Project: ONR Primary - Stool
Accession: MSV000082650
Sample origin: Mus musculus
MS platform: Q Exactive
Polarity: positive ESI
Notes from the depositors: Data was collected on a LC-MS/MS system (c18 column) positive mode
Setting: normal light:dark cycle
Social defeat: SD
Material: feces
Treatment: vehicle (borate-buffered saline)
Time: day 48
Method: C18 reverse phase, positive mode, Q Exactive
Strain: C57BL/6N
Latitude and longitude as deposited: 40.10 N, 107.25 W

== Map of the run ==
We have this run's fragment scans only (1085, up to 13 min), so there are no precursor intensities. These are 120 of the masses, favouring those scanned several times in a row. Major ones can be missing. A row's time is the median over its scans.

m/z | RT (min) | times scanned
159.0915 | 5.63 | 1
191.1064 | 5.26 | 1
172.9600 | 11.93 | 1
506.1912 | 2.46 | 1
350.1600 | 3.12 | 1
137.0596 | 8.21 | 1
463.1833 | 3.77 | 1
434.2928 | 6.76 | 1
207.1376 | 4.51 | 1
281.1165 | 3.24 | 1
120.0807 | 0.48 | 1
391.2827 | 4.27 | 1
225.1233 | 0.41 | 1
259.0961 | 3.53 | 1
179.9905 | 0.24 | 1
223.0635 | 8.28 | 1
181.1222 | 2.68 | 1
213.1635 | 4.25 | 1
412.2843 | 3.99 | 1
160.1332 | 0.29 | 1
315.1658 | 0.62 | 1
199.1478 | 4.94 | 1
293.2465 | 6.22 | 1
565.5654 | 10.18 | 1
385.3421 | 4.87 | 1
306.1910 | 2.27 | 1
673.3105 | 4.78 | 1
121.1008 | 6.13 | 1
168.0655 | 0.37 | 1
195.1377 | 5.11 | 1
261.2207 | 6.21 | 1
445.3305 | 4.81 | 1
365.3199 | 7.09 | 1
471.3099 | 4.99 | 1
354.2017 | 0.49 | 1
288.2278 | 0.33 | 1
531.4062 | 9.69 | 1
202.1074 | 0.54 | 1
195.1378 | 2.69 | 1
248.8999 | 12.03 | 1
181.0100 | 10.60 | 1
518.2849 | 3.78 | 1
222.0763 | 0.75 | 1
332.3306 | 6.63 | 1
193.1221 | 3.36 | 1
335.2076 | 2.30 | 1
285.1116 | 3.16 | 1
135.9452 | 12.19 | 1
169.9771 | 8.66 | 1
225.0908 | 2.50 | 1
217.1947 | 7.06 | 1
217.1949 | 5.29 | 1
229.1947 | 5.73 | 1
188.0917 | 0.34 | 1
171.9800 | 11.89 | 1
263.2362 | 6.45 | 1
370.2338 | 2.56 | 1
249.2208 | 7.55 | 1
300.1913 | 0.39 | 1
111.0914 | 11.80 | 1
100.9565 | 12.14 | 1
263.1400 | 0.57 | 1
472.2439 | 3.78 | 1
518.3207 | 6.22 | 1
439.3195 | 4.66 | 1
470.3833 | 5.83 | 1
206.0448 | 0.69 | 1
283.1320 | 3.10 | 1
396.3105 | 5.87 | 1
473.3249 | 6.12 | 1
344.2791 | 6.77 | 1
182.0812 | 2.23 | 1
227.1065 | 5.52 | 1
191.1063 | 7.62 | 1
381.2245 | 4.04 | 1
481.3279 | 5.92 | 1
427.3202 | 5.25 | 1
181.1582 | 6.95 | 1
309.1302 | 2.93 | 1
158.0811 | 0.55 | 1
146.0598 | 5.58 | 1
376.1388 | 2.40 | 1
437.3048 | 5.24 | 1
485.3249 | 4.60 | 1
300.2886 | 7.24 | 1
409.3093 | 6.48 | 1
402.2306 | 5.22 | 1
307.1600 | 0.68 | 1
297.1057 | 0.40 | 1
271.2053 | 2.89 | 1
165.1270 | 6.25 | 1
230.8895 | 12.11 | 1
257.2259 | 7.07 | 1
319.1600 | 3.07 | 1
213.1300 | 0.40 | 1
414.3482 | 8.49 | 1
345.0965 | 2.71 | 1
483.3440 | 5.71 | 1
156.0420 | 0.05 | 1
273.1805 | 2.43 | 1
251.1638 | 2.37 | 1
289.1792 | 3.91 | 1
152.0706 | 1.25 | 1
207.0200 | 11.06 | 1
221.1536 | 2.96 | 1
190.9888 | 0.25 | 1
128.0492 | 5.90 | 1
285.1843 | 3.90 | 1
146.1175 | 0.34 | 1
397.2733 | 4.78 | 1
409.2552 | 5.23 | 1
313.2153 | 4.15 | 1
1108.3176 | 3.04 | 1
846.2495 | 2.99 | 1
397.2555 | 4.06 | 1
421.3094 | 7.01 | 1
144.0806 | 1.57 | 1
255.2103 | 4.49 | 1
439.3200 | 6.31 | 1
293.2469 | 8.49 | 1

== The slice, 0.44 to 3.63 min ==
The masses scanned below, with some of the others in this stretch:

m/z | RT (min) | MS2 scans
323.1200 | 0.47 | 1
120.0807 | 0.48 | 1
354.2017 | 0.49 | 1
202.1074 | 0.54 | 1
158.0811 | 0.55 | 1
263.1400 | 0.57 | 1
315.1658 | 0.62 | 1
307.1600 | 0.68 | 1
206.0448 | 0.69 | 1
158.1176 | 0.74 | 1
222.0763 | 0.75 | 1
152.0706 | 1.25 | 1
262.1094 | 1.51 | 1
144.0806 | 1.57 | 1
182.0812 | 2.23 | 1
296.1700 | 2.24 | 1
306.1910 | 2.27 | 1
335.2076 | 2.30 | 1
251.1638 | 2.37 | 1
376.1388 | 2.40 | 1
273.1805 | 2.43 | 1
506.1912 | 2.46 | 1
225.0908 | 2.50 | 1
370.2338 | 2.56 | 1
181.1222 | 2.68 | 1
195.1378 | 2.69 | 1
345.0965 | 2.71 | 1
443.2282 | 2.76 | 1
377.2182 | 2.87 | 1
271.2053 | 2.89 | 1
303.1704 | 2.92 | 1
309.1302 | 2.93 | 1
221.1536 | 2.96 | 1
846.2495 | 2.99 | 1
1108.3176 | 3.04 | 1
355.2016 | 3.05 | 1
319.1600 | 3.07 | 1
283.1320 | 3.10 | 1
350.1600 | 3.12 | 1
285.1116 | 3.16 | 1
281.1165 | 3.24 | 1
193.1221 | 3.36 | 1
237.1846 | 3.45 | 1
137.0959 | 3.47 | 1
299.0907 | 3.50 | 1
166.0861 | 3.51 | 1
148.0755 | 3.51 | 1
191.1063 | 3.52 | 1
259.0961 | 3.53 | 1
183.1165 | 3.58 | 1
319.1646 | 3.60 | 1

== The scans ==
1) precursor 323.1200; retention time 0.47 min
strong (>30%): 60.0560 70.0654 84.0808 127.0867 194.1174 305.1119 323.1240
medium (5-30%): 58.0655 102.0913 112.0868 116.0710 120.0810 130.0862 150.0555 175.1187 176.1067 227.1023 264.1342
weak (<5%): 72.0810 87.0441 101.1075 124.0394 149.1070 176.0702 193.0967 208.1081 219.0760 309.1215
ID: Low-mass fragments fit 130.0862 C6H12NO2+, 127.0867 C6H11N2O+, 120.0810 C8H10N+, 116.0710 C5H10NO2+, 112.0868 C5H10N3+, 102.0913 C5H12NO+, 84.0808 C5H10N+, 70.0654 C4H8N+, 58.0655 C3H8N+. Candidate ion formulas, none certain: C10H19N4O8+, score 0.09. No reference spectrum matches.

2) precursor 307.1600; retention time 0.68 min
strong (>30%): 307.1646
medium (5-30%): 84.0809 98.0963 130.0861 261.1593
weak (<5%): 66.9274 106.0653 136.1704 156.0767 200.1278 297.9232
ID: Low-mass fragments fit 156.0767 C6H10N3O2+, 130.0861 C6H12NO2+, 106.0653 C7H8N+, 98.0963 C6H12N+, 84.0809 C5H10N+. Formula: undetermined. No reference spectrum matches.

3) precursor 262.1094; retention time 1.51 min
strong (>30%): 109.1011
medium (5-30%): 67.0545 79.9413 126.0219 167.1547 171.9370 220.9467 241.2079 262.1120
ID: Likely formula C11H19NO4S ([M+H]+, ion C11H20NO4S+).
Fragment ions:
  67.0545 C5H7+
  109.1011 C8H13+
  126.0219 C2H8NO3S+
  262.1120 C11H20NO4S+ precursor

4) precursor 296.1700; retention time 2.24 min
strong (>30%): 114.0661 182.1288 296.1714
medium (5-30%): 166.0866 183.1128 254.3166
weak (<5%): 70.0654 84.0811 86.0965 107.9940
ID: Low-mass fragments fit 166.0866 C9H12NO2+, 114.0661 C4H8N3O+. Candidate ion formulas, none certain: C13H22N5O3+, score 0.08. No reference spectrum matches.

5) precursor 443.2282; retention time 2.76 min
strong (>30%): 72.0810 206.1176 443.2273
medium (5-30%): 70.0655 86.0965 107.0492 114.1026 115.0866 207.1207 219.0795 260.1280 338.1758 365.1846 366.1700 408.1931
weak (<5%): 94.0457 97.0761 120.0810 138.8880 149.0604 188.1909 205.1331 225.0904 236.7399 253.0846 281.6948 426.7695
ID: Neutral losses: H2O + NH3 to 408.1931. Low-mass fragments fit 120.0810 C8H10N+, 115.0866 C5H11N2O+, 114.1026 C5H12N3+, 107.0492 C7H7O+, 97.0761 C5H9N2+, 86.0965 C5H12N+, 72.0810 C4H10N+, 70.0655 C4H8N+. Candidate ion formulas, none certain: C23H31N4O5+, score 0.32. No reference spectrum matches.

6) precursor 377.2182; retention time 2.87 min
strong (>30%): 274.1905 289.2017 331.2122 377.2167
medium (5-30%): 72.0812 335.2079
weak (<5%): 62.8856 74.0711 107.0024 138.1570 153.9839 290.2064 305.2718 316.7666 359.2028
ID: Neutral losses: C2H2O to 335.2079, CH2O2 to 331.2122. Candidate ion formulas, none certain: C19H29N4O4+, score 0.52. Top candidate: [M+H]+ of C19H28N4O4. If C19H29N4O4+: fragments: 335.2079 C17H27N4O3+, 331.2122 C18H27N4O2+, 289.2017 C16H25N4O+, 274.1905 C16H24N3O+, 72.0812 C4H10N+. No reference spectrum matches.

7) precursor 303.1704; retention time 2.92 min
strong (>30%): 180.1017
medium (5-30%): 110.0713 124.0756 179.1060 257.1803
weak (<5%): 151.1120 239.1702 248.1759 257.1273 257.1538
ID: Best ion formula, uncertain: C17H23N2O3+. A better scan would help confirm this.
Fragment ions:
  124.0756 C7H10NO+
  179.1060 C11H15O2+
  180.1017 C10H14NO2+
  257.1273 C15H17N2O2+

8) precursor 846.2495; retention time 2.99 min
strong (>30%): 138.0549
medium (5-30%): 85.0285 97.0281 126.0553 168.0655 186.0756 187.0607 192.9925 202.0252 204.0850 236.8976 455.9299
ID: Low-mass fragments fit 168.0655 C8H10NO3+, 138.0549 C7H8NO2+, 126.0553 C6H8NO2+, 85.0285 C4H5O2+. Formula: undetermined. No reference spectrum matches.

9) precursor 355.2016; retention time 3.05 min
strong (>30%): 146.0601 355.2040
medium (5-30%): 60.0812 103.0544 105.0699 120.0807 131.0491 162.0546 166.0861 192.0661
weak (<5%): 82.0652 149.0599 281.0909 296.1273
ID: Candidate ion formulas, none certain: C21H27N2O3+, score 0.80. Top candidate: [M+H]+ of C21H26N2O3. If C21H27N2O3+: assigned ions: 296.1273 C18H18NO3+, 192.0661 C10H10NO3+, 166.0861 C9H12NO2+, 162.0546 C9H8NO2+, 149.0599 C9H9O2+, 146.0601 C9H8NO+, 131.0491 C9H7O+, 120.0807 C8H10N+, 105.0699 C8H9+, 103.0544 C8H7+, 82.0652 C5H8N+, 60.0812 C3H10N+. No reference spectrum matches.

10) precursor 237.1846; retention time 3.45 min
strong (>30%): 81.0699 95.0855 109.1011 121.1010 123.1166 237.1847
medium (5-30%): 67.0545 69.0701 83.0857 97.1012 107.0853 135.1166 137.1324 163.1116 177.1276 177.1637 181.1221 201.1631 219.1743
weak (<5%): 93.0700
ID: Composition C15H25O2+; not identified further.
Fragment ions:
  67.0545 C5H7+
  69.0701 C5H9+
  81.0699 C6H9+
  83.0857 C6H11+
  95.0855 C7H11+
  97.1012 C7H13+
  107.0853 C8H11+
  109.1011 C8H13+
  121.1010 C9H13+
  123.1166 C9H15+
  135.1166 C10H15+
  137.1324 C10H17+
  163.1116 C11H15O+
  177.1276 C12H17O+
  177.1637 C13H21+
  181.1221 C11H17O2+
  201.1631 C15H21+
  219.1743 C15H23O+
  237.1847 C15H25O2+ precursor

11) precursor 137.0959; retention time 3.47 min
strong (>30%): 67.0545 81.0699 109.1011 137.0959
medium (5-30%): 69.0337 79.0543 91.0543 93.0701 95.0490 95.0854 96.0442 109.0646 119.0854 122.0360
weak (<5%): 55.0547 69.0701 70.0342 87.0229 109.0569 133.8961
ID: Composition C9H13O+; not identified further.
Fragment ions:
  55.0547 C4H7+
  67.0545 C5H7+
  69.0337 C4H5O+
  69.0701 C5H9+
  79.0543 C6H7+
  81.0699 C6H9+
  91.0543 C7H7+
  93.0701 C7H9+
  95.0490 C6H7O+
  95.0854 C7H11+
  109.0646 C7H9O+
  109.1011 C8H13+
  119.0854 C9H11+
  137.0959 C9H13O+ precursor

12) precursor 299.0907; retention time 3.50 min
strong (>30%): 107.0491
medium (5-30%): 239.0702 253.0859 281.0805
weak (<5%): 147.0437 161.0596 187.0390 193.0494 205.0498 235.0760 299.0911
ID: Composition C17H15O5+; not identified further.
Fragment ions:
  107.0491 C7H7O+
  161.0596 C10H9O2+
  193.0494 C10H9O4+
  239.0702 C15H11O3+
  253.0859 C16H13O3+
  281.0805 C17H13O4+
  299.0911 C17H15O5+ precursor

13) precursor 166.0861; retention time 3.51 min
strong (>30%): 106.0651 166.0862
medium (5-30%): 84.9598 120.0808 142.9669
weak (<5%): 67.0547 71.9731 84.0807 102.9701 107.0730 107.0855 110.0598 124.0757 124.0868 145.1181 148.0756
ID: Likely formula C9H11NO2 ([M+H]+, ion C9H12NO2+).
Fragment ions:
  67.0547 C5H7+
  84.0807 C5H10N+
  106.0651 C7H8N+
  107.0855 C8H11+
  110.0598 C6H8NO+
  120.0808 C8H10N+
  124.0757 C7H10NO+
  148.0756 C9H10NO+
  166.0862 C9H12NO2+ precursor
Chance of each structure for C9H11NO2 [M+H]+:
  3-(4-Aminophenyl)propionic acid, Nc1ccc(CCC(=O)O)cc1 0.42
  3-(3-aminophenyl)propanoic acid, Nc1cccc(CCC(=O)O)c1 0.03
  none of these 0.55

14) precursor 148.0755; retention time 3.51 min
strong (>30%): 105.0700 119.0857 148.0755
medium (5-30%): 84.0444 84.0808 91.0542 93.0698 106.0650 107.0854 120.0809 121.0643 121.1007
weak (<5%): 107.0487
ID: Composition C9H10NO+; not identified further.
Fragment ions:
  84.0444 C4H6NO+
  91.0542 C7H7+
  93.0698 C7H9+
  105.0700 C8H9+
  106.0650 C7H8N+
  107.0487 C7H7O+
  120.0809 C8H10N+
  121.0643 C8H9O+
  148.0755 C9H10NO+ precursor

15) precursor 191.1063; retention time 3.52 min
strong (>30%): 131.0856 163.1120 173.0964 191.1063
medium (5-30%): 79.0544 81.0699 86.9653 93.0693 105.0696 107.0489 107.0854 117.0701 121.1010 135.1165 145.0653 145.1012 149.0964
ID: Composition C12H15O2+; not identified further.
Fragment ions:
  79.0544 C6H7+
  81.0699 C6H9+
  93.0693 C7H9+
  105.0696 C8H9+
  107.0489 C7H7O+
  107.0854 C8H11+
  117.0701 C9H9+
  121.1010 C9H13+
  131.0856 C10H11+
  135.1165 C10H15+
  145.0653 C10H9O+
  145.1012 C11H13+
  149.0964 C10H13O+
  163.1120 C11H15O+
  173.0964 C12H13O+
  191.1063 C12H15O2+ precursor

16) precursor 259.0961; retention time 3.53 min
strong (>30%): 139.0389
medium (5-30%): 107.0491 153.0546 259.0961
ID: Likely formula C15H14O4 ([M+H]+, ion C15H15O4+).
Fragment ions:
  107.0491 C7H7O+
  139.0389 C7H7O3+
  153.0546 C8H9O3+
  259.0961 C15H15O4+ precursor
Chance of each structure for C15H14O4 [M+H]+:
  Apigeniflavan, Oc1ccc(C2CCc3c(O)cc(O)cc3O2)cc1 0.13
  5'-Hydroxyequol, Oc1ccc(C2COc3cc(O)cc(O)c3C2)cc1 0.11
  none of these 0.76

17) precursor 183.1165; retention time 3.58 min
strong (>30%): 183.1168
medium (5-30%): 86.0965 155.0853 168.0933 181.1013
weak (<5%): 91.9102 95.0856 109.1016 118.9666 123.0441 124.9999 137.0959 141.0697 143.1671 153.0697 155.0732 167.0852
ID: Neutral losses: C2H4 to 155.0853, C3H6 to 141.0697. Low-mass fragments fit 155.0853 C12H11+, 141.0697 C11H9+, 109.1016 C8H13+. Formula: undetermined. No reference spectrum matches.

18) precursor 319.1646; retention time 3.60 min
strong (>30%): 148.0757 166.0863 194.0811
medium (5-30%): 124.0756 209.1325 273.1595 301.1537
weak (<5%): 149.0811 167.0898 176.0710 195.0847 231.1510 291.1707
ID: Likely formula C17H22N2O4 ([M+H]+, ion C17H23N2O4+).
Fragment ions:
  124.0756 C7H10NO+
  148.0757 C9H10NO+
  166.0863 C9H12NO2+
  176.0710 C10H10NO2+
  194.0811 C10H12NO3+
  209.1325 C16H17+
  273.1595 C16H21N2O2+
  301.1537 C17H21N2O3+

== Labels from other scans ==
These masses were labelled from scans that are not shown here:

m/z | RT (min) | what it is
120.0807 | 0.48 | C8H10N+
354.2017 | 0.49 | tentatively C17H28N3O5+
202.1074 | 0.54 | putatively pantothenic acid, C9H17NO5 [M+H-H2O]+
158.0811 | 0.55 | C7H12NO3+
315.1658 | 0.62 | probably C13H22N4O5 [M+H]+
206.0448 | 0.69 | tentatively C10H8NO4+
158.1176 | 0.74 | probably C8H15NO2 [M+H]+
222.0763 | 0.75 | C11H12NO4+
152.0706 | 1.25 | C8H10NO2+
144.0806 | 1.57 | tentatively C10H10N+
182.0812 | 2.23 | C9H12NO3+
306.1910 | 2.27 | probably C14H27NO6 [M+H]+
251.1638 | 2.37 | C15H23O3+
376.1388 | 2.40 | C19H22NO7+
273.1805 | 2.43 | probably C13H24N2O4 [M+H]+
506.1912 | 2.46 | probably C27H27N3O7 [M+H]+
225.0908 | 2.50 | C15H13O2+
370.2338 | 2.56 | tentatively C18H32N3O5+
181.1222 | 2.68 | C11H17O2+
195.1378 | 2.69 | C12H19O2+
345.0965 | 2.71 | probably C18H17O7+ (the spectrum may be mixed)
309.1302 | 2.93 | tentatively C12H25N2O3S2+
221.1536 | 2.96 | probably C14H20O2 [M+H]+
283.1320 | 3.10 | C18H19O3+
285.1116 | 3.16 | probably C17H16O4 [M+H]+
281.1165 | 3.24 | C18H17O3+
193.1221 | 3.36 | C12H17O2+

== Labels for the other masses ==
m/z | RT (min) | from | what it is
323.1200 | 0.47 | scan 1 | unknown
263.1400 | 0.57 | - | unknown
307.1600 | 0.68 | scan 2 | unknown
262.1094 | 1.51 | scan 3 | probably C11H19NO4S [M+H]+
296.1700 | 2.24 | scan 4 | unknown
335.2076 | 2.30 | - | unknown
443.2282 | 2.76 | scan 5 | unknown
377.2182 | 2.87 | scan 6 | unknown
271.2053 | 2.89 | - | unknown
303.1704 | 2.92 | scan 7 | tentatively C17H23N2O3+
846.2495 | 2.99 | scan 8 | unknown
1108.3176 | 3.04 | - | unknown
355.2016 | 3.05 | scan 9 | unknown
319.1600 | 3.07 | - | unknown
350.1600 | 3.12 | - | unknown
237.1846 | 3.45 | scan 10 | C15H25O2+
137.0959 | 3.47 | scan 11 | C9H13O+
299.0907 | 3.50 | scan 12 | C17H15O5+
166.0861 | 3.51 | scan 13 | probably C9H11NO2 [M+H]+
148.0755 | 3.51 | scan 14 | C9H10NO+
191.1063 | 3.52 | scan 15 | C12H15O2+
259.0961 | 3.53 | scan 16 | probably C15H14O4 [M+H]+
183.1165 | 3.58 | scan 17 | unknown
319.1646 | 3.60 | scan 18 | probably C17H22N2O4 [M+H]+